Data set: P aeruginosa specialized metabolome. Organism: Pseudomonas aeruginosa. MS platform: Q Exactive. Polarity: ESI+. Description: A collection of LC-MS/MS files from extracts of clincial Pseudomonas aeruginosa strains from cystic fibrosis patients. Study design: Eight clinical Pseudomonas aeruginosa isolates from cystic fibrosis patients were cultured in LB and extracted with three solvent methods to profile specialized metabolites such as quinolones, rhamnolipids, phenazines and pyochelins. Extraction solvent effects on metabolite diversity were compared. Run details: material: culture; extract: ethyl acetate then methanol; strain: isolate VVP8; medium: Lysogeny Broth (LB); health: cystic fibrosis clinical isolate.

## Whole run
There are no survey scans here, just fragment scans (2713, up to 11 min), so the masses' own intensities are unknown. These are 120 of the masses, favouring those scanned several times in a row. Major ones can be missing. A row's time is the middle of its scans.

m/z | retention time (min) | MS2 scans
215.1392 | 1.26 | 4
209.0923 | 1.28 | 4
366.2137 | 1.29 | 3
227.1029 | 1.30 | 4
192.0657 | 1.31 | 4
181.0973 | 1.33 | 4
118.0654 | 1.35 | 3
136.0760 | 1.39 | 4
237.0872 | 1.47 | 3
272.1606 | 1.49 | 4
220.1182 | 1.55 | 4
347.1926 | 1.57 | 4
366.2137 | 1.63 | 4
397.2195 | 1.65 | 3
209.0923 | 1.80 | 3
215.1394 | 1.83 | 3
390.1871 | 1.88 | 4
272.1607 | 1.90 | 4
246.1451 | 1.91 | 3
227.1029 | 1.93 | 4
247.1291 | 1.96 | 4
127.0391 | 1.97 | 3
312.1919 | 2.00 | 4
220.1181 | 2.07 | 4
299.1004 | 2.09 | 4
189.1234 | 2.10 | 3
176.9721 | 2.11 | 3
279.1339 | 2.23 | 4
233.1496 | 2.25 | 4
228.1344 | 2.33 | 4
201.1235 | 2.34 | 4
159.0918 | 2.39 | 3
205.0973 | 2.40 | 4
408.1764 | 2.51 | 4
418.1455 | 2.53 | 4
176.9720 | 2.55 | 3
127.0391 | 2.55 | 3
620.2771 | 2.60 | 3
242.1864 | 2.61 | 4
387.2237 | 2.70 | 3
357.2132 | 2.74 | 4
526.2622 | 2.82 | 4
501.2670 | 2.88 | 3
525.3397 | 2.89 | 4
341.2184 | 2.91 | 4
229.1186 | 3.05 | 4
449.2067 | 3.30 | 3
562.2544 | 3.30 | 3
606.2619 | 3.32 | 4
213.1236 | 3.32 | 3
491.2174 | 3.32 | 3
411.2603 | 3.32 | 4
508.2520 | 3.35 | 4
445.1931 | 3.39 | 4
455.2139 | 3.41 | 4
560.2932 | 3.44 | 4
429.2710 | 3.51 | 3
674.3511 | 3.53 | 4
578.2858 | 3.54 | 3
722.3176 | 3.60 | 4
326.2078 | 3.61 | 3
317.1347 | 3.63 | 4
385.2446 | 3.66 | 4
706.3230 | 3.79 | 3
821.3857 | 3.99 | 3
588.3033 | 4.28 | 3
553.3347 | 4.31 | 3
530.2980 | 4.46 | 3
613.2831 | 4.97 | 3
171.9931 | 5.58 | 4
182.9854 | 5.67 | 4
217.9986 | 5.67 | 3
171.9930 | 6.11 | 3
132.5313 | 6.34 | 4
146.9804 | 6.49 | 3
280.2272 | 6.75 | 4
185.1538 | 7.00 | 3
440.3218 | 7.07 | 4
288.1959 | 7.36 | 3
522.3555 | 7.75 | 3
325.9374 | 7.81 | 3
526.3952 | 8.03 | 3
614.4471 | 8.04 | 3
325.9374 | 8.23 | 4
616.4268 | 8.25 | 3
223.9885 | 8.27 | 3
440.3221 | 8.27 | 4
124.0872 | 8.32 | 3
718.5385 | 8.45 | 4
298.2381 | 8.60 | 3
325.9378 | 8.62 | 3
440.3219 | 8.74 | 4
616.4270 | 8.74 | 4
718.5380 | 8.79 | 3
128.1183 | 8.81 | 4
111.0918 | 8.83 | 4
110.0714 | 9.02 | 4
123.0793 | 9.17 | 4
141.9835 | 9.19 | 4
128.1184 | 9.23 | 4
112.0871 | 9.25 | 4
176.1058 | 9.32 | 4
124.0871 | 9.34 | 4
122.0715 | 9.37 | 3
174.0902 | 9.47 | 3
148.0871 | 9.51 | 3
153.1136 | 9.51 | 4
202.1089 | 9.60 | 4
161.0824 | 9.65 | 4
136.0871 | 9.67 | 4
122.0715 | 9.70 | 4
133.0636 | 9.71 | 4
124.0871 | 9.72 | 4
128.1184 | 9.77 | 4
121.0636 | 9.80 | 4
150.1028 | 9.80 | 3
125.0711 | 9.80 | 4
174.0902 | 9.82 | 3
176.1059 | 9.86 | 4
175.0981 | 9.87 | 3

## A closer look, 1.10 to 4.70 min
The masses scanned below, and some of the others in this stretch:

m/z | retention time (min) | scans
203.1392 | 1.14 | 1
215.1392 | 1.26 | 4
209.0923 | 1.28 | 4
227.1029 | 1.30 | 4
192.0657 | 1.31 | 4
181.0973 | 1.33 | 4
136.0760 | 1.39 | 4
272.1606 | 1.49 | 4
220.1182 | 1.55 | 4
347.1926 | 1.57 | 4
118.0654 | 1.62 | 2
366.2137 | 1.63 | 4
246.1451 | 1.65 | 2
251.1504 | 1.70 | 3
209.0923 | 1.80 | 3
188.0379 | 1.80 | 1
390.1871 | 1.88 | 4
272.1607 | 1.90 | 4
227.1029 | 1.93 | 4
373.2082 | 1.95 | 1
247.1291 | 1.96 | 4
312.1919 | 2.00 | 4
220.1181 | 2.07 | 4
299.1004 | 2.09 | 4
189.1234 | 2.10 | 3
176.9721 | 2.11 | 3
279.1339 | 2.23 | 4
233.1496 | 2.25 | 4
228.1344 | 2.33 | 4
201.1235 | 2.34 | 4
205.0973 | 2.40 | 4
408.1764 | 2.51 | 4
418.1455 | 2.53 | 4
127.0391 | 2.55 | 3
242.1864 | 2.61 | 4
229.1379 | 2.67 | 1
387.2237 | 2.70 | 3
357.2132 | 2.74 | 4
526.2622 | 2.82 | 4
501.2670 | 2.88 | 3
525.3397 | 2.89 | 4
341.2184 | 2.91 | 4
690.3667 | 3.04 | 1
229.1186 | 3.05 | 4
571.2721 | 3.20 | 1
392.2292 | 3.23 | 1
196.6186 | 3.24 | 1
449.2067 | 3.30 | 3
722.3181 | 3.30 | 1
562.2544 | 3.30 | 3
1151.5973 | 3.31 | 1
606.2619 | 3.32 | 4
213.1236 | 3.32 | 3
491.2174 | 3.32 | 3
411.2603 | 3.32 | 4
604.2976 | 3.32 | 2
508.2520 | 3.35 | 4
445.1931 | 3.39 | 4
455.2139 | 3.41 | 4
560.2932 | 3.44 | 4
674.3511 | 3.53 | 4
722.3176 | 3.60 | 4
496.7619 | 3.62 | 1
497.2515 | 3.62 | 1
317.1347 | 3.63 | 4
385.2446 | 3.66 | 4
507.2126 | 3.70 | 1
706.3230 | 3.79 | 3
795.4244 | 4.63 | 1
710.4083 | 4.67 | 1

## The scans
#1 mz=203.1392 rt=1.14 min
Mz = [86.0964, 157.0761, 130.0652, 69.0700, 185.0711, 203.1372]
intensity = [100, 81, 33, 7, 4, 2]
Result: Tentative composition C9H19N2O3+. This spectrum alone may not be enough to confirm it.

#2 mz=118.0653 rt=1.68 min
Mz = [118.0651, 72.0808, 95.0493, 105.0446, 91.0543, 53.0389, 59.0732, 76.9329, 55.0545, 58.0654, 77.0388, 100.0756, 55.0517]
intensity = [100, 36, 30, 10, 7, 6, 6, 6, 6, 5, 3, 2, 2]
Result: Tentative composition C8H8N+.

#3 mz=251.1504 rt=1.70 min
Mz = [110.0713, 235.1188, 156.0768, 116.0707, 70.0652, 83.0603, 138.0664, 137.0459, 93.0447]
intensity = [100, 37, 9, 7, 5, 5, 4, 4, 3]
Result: Ion C12H19N4O2+, likely [M+H]+ of C12H18N4O2; structure open. Class: Carboxylic acids and derivatives.
Ranked candidates for C12H18N4O2 [M+H]+:
- Cyclo(histidyl-leucyl), CC(C)CC1NC(=O)C(Cc2cnc[nH]2)NC1=O 20%
- CC(=O)C(NC(=O)C(N)Cc1cnc[nH]1)=C(C)C 4%
- other 76%
Assigned peaks:
- 235.1188: C11H15N4O2+ loss of CH4
- 156.0768: C6H10N3O2+ loss of C6H9N
- 138.0664: C6H8N3O+
- 116.0707: C5H10NO2+
- 110.0713: C5H8N3+
- 83.0603: C4H7N2+
- 70.0652: C4H8N+

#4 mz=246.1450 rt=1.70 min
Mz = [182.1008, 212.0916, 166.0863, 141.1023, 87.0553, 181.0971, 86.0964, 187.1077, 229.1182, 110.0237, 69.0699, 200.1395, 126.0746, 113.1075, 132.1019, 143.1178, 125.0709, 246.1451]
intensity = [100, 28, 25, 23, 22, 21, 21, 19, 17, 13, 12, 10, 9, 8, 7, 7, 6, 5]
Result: Ion C10H20N3O4+, likely [M+H]+ of C10H19N3O4; structure open. Class: Carboxylic acids and derivatives.
Ranked candidates for C10H19N3O4 [M+H]+:
- Asparaginyl-Isoleucine, CCC(C)C(NC(=O)C(N)CC(N)=O)C(=O)O 18%
- Asn-Leu, CC(C)CC(NC(=O)C(N)CC(N)=O)C(=O)O 4%
- other 78%
Assigned peaks:
- 246.1451: precursor
- 229.1182: C10H17N2O4+ loss of NH3
- 200.1395: C9H18N3O2+ loss of CH2O2
- 187.1077: C8H15N2O3+ loss of C2H5NO
- 181.0971: C9H13N2O2+
- 166.0863: C9H12NO2+
- 143.1178: C7H15N2O+
- 141.1023: C7H13N2O+
- 132.1019: C6H14NO2+
- 125.0709: C6H9N2O+
- 113.1075: C6H13N2+
- 110.0237: C5H4NO2+
- 87.0553: C3H7N2O+
- 86.0964: C5H12N+
- 69.0699: C5H9+

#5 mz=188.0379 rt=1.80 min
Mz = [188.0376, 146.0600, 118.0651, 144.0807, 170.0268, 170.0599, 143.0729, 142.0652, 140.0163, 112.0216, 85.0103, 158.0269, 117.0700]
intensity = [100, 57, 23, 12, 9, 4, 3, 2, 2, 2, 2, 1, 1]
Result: Reads as calcium adduct ion (CaC9H10NO+).

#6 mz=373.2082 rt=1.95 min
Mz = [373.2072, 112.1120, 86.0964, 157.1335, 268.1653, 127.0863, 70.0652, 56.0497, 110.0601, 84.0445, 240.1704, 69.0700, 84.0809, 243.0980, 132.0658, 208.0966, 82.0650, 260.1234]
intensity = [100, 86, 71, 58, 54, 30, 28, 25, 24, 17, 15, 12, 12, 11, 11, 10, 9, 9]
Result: Ion C16H29N4O6+, likely [M+H]+ of C16H28N4O6; structure open.
Assigned peaks:
- 373.2072: precursor
- 268.1653: C13H22N3O3+
- 260.1234: C10H18N3O5+
- 243.0980: C10H15N2O5+
- 240.1704: C12H22N3O2+
- 208.0966: C11H14NO3+
- 157.1335: C8H17N2O+
- 132.0658: C5H10NO3+
- 127.0863: C6H11N2O+
- 112.1120: C7H14N+
- 110.0601: C6H8NO+
- 86.0964: C5H12N+
- 84.0809: C5H10N+
- 84.0445: C4H6NO+
- 82.0650: C5H8N+
- 70.0652: C4H8N+
- 69.0700: C5H9+
- 56.0497: C3H6N+

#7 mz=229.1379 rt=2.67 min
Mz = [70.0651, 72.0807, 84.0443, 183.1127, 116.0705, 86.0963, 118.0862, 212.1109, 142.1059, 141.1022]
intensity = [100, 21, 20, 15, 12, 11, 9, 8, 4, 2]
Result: Ion C10H18N3O3+, likely [M+H]+ of C10H17N3O3; structure open. Class: Carboxylic acids and derivatives. The selected precursor is its M+1 isotope peak.

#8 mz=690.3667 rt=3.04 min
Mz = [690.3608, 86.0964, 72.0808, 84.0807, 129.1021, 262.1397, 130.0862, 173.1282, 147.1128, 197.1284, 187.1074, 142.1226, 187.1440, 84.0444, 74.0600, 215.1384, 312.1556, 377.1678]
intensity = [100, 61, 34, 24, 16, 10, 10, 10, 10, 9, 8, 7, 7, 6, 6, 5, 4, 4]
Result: Fragments with one fitting formula: 173.1282 C8H17N2O2+, 147.1128 C6H15N2O2+, 142.1226 C8H16NO+, 130.0862 C6H12NO2+, 129.1021 C6H13N2O+, 86.0964 C5H12N+, 84.0807 C5H10N+, 84.0444 C4H6NO+, 74.0600 C3H8NO+, 72.0808 C4H10N+. Often a marker: 86.0964 (leucine or isoleucine immonium), 84.0807 (lysine or pipecolate immonium); isomers are possible. No confident formula. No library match.

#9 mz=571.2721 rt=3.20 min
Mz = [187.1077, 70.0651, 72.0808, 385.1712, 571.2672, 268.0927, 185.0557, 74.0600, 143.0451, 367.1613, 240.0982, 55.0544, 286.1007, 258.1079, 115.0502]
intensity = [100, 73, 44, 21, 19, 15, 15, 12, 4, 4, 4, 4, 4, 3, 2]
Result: Tentative composition C24H39N6O10+.
Assigned peaks:
- 571.2672: precursor
- 385.1712: C16H25N4O7+
- 367.1613: C16H23N4O6+
- 268.0927: C11H14N3O5+
- 240.0982: C10H14N3O4+
- 187.1077: C8H15N2O3+
- 185.0557: C7H9N2O4+
- 143.0451: C5H7N2O3+
- 74.0600: C3H8NO+
- 72.0808: C4H10N+
- 70.0651: C4H8N+

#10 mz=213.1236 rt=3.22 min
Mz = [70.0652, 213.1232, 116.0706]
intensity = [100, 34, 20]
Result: [M+H]+ of C10H16N2O3; probably Pro-Pro, O=C(O)C1CCCN1C(=O)C1CCCN1 or a near isomer. Class: Carboxylic acids and derivatives.
Assigned peaks:
- 213.1232: precursor
- 116.0706: C5H10NO2+ loss of C5H7NO
- 70.0652: C4H8N+

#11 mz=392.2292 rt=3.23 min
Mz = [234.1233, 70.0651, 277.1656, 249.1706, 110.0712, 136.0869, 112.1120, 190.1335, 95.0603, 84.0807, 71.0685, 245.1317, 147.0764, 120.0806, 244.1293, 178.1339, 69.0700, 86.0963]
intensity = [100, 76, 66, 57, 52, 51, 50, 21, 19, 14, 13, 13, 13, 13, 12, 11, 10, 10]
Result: Fragments with one fitting formula: 147.0764 C5H11N2O3+, 136.0869 C7H10N3+, 120.0806 C8H10N+, 112.1120 C7H14N+, 110.0712 C5H8N3+, 95.0603 C5H7N2+, 86.0963 C5H12N+, 84.0807 C5H10N+, 70.0651 C4H8N+, 69.0700 C5H9+. Often a marker: 110.0712 (histidine immonium), 70.0651 (proline immonium); isomers are possible. Formula candidates: C19H30N5O4+ 0.32. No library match.

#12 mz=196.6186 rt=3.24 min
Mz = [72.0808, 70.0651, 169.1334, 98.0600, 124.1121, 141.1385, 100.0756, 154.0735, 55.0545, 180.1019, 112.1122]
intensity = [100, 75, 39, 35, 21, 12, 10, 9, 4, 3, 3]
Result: No confident formula. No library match.

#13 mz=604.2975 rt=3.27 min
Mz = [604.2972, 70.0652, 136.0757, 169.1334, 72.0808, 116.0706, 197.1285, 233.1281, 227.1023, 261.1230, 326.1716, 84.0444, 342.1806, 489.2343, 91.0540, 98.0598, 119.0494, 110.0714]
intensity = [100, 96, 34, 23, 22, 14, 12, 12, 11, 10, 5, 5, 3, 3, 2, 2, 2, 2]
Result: [M+H]+ of C29H41N5O9; probably beta-casochemotide-1, CC(C)C(NC(=O)C1CCCN1C(=O)C(N)Cc1ccc(O)cc1)C(=O)NC(CCC(=O)O)C(=O)N1CCCC1C(=O)O or a near isomer. Class: Polypeptides.
Assigned peaks:
- 604.2972: precursor
- 326.1716: C15H24N3O5+
- 261.1230: C14H17N2O3+
- 233.1281: C13H17N2O2+
- 227.1023: C10H15N2O4+
- 197.1285: C10H17N2O2+
- 169.1334: C9H17N2O+
- 136.0757: C8H10NO+
- 116.0706: C5H10NO2+
- 84.0444: C4H6NO+
- 72.0808: C4H10N+
- 70.0652: C4H8N+

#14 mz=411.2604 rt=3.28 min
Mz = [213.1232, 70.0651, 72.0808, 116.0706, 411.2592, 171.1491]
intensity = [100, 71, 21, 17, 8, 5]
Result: [M+H]+ of C20H34N4O5; probably CC(C)C(N)C(=O)NC(C(=O)N1CCCC1C(=O)N1CCCC1C(=O)O)C(C)C or a near isomer. Class: Polypeptides.
Assigned peaks:
- 411.2592: precursor
- 213.1232: C10H17N2O3+
- 171.1491: C9H19N2O+
- 116.0706: C5H10NO2+
- 72.0808: C4H10N+
- 70.0651: C4H8N+

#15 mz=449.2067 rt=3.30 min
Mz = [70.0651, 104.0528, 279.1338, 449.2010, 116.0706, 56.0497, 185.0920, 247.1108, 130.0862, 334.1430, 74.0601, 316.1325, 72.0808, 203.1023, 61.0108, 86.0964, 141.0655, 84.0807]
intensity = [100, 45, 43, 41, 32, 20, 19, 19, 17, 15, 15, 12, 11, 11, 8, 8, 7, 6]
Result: [M+H]+ of C18H32N4O7S; a weak lead is CSCCC(NC(=O)C(NC(=O)C(N)C(C)O)C(C)O)C(=O)N1CCCC1C(=O)O or something close to it. Class: Carboxylic acids and derivatives.
Ranked candidates for C18H32N4O7S [M+H]+:
- CSCCC(NC(=O)C(NC(=O)C(N)C(C)O)C(C)O)C(=O)N1CCCC1C(=O)O 34%
- other 66%
Assigned peaks:
- 449.2010: precursor
- 334.1430: C13H24N3O5S+
- 316.1325: C13H22N3O4S+
- 279.1338: C14H19N2O4+
- 247.1108: C10H19N2O3S+
- 203.1023: C8H15N2O4+
- 185.0920: C8H13N2O3+
- 141.0655: C6H9N2O2+
- 130.0862: C6H12NO2+
- 116.0706: C5H10NO2+
- 104.0528: C4H10NS+
- 86.0964: C5H12N+
- 84.0807: C5H10N+
- 74.0601: C3H8NO+
- 72.0808: C4H10N+
- 70.0651: C4H8N+
- 61.0108: C2H5S+
- 56.0497: C3H6N+

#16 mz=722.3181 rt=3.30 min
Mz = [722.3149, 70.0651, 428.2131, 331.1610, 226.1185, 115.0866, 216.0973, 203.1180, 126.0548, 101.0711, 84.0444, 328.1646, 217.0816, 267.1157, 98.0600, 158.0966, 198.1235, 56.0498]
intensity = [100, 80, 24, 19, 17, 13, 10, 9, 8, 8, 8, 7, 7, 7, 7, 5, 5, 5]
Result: Ion C32H48N7O10S+, likely [M+H]+ of C32H47N7O10S; structure open. Class: Polypeptides.
Ranked candidates for C32H47N7O10S [M+H]+:
- CS(=O)CCC(N)C(=O)NC(Cc1ccccc1)C(=O)N1CCCC1C(=O)N1CCCC1C(=O)NC(CCC(N)=O)C(=O)NC(CO)C(=O)O (in silico) 19%
- other 81%
Assigned peaks:
- 722.3149: precursor
- 428.2131: C18H30N5O7+
- 331.1610: C13H23N4O6+
- 267.1157: C13H19N2O2S+
- 226.1185: C10H16N3O3+
- 217.0816: C8H13N2O5+
- 216.0973: C8H14N3O4+
- 203.1180: C12H15N2O+
- 198.1235: C9H16N3O2+
- 158.0966: C11H12N+
- 126.0548: C6H8NO2+
- 115.0866: C5H11N2O+
- 101.0711: C4H9N2O+
- 98.0600: C5H8NO+
- 84.0444: C4H6NO+
- 70.0651: C4H8N+
- 56.0498: C3H6N+

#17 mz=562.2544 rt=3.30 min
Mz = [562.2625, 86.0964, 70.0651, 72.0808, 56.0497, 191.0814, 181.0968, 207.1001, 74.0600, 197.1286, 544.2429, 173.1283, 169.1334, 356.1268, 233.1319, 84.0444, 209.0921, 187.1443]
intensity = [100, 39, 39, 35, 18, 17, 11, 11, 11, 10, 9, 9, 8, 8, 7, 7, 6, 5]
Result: Mass differences fit H2O to 544.2429. Fragments with one fitting formula: 173.1283 C8H17N2O2+, 169.1334 C9H17N2O+, 86.0964 C5H12N+, 84.0444 C4H6NO+, 74.0600 C3H8NO+, 72.0808 C4H10N+, 70.0651 C4H8N+, 56.0497 C3H6N+. Often a marker: 86.0964 (leucine or isoleucine immonium), 84.0444 (glutamate or glutamine fragment), 70.0651 (proline immonium); isomers are possible. Formula candidates: C31H36N3O7+ 0.14. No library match.

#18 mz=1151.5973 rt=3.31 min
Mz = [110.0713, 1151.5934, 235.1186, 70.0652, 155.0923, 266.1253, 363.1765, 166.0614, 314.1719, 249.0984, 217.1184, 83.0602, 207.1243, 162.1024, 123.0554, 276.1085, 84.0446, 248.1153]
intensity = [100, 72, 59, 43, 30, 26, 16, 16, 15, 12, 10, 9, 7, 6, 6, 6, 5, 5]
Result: Tentative composition C56H83N10O16+. This ion alone may not settle the call.
Assigned peaks:
- 1151.5934: precursor
- 266.1253: C11H16N5O3+
- 249.0984: C11H13N4O3+
- 235.1186: C11H15N4O2+
- 217.1184: C9H17N2O4+
- 207.1243: C10H15N4O+
- 166.0614: C7H8N3O2+
- 162.1024: C9H12N3+
- 155.0923: C6H11N4O+
- 123.0554: C6H7N2O+
- 110.0713: C5H8N3+
- 84.0446: C4H6NO+
- 83.0602: C4H7N2+
- 70.0652: C4H8N+

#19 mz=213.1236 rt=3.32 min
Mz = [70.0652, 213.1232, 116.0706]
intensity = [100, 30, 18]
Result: [M+H]+ of C10H16N2O3; probably Pro-Pro, O=C(O)C1CCCN1C(=O)C1CCCN1 or a near isomer. Class: Carboxylic acids and derivatives.
Assigned peaks:
- 213.1232: precursor
- 116.0706: C5H10NO2+ loss of C5H7NO
- 70.0652: C4H8N+

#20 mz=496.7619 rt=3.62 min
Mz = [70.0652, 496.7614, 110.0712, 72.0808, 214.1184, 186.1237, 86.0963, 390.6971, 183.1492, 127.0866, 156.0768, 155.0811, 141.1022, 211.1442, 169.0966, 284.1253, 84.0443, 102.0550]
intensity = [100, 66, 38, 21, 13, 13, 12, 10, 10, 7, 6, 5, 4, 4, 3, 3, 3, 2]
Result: Fragments with one fitting formula: 156.0768 C6H10N3O2+, 155.0811 C7H11N2O2+, 127.0866 C6H11N2O+, 110.0712 C5H8N3+, 86.0963 C5H12N+, 72.0808 C4H10N+, 70.0652 C4H8N+. Often a marker: 110.0712 (histidine immonium), 70.0652 (proline immonium); isomers are possible. No confident formula. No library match.

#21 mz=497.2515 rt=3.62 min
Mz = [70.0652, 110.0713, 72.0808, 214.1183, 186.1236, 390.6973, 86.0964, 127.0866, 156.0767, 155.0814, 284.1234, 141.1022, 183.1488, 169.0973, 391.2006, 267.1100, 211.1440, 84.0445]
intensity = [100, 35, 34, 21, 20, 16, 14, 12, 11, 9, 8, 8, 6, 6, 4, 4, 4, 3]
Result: Fragments with one fitting formula: 169.0973 C8H13N2O2+, 156.0767 C6H10N3O2+, 155.0814 C7H11N2O2+, 141.1022 C7H13N2O+, 127.0866 C6H11N2O+, 110.0713 C5H8N3+, 86.0964 C5H12N+, 72.0808 C4H10N+, 70.0652 C4H8N+. Often a marker: 110.0713 (histidine immonium), 70.0652 (proline immonium); isomers are possible. No confident formula. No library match.

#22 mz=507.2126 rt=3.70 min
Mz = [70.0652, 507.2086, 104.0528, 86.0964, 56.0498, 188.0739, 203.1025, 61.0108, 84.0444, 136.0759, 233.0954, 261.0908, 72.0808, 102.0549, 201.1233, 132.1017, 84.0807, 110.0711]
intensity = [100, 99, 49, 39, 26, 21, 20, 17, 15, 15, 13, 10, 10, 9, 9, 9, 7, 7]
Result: Fragments with one fitting formula: 136.0759 C8H10NO+, 132.1017 C6H14NO2+, 110.0711 C5H8N3+, 102.0549 C4H8NO2+, 86.0964 C5H12N+, 84.0807 C5H10N+, 84.0444 C4H6NO+, 72.0808 C4H10N+, 70.0652 C4H8N+, 56.0498 C3H6N+. Often a marker: 136.0759 (tyrosine immonium), 86.0964 (leucine or isoleucine immonium), 84.0444 (glutamate or glutamine fragment); isomers are possible. Formula candidates: C20H35N4O9S+ 0.45. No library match.

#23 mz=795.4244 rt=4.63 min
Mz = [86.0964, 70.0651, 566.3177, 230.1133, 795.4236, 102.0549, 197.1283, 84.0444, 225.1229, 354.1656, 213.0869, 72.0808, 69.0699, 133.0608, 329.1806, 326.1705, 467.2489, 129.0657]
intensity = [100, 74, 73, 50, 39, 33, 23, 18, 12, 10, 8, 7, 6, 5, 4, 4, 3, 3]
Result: Ion C36H59N8O12+, likely [M+H]+ of C36H58N8O12; structure open. A better scan would help confirm this.
Assigned peaks:
- 795.4236: precursor
- 354.1656: C16H24N3O6+
- 230.1133: C9H16N3O4+
- 225.1229: C11H17N2O3+
- 213.0869: C9H13N2O4+
- 197.1283: C10H17N2O2+
- 133.0608: C4H9N2O3+
- 102.0549: C4H8NO2+
- 86.0964: C5H12N+
- 84.0444: C4H6NO+
- 72.0808: C4H10N+
- 70.0651: C4H8N+
- 69.0699: C5H9+

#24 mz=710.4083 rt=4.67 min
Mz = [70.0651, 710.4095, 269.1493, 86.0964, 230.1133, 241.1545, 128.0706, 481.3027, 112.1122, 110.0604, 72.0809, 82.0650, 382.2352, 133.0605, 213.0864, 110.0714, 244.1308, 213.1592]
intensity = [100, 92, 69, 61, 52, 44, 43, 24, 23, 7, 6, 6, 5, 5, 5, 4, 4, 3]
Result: Fragments with one fitting formula: 128.0706 C6H10NO2+, 112.1122 C7H14N+, 110.0604 C6H8NO+, 86.0964 C5H12N+, 82.0650 C5H8N+, 72.0809 C4H10N+, 70.0651 C4H8N+. Often a marker: 86.0964 (leucine or isoleucine immonium), 70.0651 (proline immonium); isomers are possible. No confident formula. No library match.

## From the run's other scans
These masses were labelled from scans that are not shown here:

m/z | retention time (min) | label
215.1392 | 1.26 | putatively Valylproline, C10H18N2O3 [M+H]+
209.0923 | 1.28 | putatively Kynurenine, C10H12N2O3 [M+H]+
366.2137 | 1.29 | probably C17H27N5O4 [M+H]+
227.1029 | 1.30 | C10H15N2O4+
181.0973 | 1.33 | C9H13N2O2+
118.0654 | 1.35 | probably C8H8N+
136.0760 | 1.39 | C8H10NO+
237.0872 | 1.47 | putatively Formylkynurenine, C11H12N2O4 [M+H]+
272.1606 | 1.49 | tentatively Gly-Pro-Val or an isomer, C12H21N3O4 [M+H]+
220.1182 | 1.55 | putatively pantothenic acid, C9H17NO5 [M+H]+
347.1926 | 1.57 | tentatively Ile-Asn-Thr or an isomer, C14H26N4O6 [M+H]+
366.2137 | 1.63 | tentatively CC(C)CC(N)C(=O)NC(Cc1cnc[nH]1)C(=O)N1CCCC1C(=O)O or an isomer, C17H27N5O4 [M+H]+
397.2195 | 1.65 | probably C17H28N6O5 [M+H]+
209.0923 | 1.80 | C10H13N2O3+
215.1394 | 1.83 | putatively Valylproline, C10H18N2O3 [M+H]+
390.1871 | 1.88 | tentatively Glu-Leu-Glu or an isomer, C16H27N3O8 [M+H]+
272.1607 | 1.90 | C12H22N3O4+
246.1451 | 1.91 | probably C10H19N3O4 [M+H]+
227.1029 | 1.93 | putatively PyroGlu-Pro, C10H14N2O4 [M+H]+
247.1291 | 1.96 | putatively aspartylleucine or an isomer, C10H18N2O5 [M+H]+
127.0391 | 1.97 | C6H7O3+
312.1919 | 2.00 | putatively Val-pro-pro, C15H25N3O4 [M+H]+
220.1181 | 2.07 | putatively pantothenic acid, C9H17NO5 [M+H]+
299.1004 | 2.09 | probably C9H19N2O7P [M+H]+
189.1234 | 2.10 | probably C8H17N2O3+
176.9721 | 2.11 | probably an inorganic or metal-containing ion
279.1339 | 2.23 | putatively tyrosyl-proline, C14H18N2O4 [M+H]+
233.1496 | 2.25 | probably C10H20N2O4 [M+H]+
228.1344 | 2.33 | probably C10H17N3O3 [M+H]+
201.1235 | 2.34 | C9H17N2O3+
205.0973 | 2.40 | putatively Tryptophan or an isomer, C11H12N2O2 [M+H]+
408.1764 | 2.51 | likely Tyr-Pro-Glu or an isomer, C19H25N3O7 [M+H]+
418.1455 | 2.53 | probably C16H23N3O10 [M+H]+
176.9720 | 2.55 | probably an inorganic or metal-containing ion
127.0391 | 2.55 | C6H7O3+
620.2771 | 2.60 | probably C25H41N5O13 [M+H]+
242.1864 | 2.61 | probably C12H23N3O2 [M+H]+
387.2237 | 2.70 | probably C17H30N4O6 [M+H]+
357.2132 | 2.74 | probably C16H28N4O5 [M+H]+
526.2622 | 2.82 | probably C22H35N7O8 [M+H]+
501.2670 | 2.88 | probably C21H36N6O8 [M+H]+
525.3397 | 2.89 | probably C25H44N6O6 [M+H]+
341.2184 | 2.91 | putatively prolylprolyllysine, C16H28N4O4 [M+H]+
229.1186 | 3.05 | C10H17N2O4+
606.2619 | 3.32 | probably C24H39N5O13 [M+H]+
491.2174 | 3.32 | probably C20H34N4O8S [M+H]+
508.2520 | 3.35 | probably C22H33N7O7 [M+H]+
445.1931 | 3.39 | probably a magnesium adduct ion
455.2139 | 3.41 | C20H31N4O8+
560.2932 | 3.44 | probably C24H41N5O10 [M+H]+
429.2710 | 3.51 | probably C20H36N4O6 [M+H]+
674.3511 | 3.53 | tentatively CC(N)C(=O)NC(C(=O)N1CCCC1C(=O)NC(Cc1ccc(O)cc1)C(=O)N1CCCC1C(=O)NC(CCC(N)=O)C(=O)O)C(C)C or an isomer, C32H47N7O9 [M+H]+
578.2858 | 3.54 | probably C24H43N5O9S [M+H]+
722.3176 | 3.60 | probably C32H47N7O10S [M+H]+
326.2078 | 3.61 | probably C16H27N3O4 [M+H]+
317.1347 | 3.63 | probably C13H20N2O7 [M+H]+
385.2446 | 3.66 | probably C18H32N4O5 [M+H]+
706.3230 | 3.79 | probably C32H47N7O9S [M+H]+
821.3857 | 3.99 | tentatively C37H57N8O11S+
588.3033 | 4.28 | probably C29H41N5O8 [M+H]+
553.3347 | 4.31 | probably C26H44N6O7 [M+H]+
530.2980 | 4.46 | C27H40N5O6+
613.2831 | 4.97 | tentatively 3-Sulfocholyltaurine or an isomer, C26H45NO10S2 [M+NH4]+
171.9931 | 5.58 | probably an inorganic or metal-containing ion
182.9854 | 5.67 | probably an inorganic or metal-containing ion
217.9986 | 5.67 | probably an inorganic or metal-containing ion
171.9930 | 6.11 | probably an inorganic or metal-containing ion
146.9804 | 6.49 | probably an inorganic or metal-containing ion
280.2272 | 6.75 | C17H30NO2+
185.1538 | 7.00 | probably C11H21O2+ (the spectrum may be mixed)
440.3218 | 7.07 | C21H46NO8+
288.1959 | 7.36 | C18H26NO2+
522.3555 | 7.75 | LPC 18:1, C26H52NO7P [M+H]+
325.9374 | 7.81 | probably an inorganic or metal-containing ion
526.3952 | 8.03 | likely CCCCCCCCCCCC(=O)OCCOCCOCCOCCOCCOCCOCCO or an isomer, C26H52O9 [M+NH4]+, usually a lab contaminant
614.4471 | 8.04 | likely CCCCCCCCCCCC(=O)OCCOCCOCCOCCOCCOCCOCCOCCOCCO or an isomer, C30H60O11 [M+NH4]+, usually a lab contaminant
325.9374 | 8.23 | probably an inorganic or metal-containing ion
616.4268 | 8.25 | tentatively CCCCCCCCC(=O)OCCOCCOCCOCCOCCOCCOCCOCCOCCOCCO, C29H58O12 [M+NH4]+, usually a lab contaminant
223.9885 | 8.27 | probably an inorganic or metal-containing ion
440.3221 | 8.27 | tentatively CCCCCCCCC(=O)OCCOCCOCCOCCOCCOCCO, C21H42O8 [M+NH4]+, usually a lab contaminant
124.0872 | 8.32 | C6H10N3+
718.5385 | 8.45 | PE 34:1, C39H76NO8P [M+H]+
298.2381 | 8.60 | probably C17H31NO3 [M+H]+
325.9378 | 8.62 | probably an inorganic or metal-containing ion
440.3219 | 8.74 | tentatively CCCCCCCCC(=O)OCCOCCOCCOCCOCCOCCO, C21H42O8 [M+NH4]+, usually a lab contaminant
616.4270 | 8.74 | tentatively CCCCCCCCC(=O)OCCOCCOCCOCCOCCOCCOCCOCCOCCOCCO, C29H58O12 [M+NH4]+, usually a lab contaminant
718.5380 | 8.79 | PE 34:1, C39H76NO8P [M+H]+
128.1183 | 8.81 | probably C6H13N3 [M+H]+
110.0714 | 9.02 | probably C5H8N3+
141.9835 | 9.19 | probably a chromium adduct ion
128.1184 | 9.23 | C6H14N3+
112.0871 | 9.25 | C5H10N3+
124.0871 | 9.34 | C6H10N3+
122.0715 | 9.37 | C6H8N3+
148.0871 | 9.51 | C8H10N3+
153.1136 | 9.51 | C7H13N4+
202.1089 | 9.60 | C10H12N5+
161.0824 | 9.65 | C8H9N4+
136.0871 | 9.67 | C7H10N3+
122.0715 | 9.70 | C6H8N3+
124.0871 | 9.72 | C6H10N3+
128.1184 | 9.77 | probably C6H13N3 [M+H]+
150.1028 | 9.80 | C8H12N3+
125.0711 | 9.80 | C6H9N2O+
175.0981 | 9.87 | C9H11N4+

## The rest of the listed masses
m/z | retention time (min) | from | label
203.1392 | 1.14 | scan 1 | tentatively C9H19N2O3+
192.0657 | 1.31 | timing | probably [M+H-NH3]+ of the molecule that gives 209.0923 (putatively Kynurenine)
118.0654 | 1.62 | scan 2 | tentatively C8H8N+
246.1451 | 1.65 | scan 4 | probably C10H19N3O4 [M+H]+
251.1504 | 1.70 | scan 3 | probably C12H18N4O2 [M+H]+
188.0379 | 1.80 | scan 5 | probably a calcium adduct ion
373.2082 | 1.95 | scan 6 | probably C16H28N4O6 [M+H]+
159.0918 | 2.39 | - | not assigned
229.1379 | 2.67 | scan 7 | perhaps an isotope peak of C10H18N3O3+
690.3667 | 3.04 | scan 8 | not assigned
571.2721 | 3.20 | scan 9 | tentatively C24H39N6O10+
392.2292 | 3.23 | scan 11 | not assigned
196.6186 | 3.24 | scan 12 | not assigned
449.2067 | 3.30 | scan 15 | tentatively CSCCC(NC(=O)C(NC(=O)C(N)C(C)O)C(C)O)C(=O)N1CCCC1C(=O)O or an isomer, C18H32N4O7S [M+H]+
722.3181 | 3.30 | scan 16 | probably C32H47N7O10S [M+H]+
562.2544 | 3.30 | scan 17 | not assigned
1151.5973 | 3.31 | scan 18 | tentatively C56H83N10O16+
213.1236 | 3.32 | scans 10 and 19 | likely Pro-Pro or an isomer, C10H16N2O3 [M+H]+
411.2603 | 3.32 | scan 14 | likely CC(C)C(N)C(=O)NC(C(=O)N1CCCC1C(=O)N1CCCC1C(=O)O)C(C)C or an isomer, C20H34N4O5 [M+H]+
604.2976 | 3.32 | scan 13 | likely beta-casochemotide-1 or an isomer, C29H41N5O9 [M+H]+
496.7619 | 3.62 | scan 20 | not assigned
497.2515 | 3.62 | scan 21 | not assigned
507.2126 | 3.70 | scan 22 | not assigned
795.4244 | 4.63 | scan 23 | probably C36H58N8O12 [M+H]+
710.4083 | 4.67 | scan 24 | not assigned
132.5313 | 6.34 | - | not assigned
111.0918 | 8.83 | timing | probably [M+H-NH3]+ of the molecule that gives 128.1183 (C6H13N3)
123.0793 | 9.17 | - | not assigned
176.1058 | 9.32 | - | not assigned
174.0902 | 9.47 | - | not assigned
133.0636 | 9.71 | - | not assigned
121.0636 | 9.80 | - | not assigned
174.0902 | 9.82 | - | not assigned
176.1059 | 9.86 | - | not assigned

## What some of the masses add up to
- At 1.28 min, 2 masses probably come from one molecule, putatively Kynurenine (C10H12N2O3): 209.0923 [M+H]+ and 192.0657 [M+H-NH3]+.
- At 8.81 min, 2 masses probably come from one molecule, C6H13N3: 128.1183 [M+H]+ and 111.0918 [M+H-NH3]+.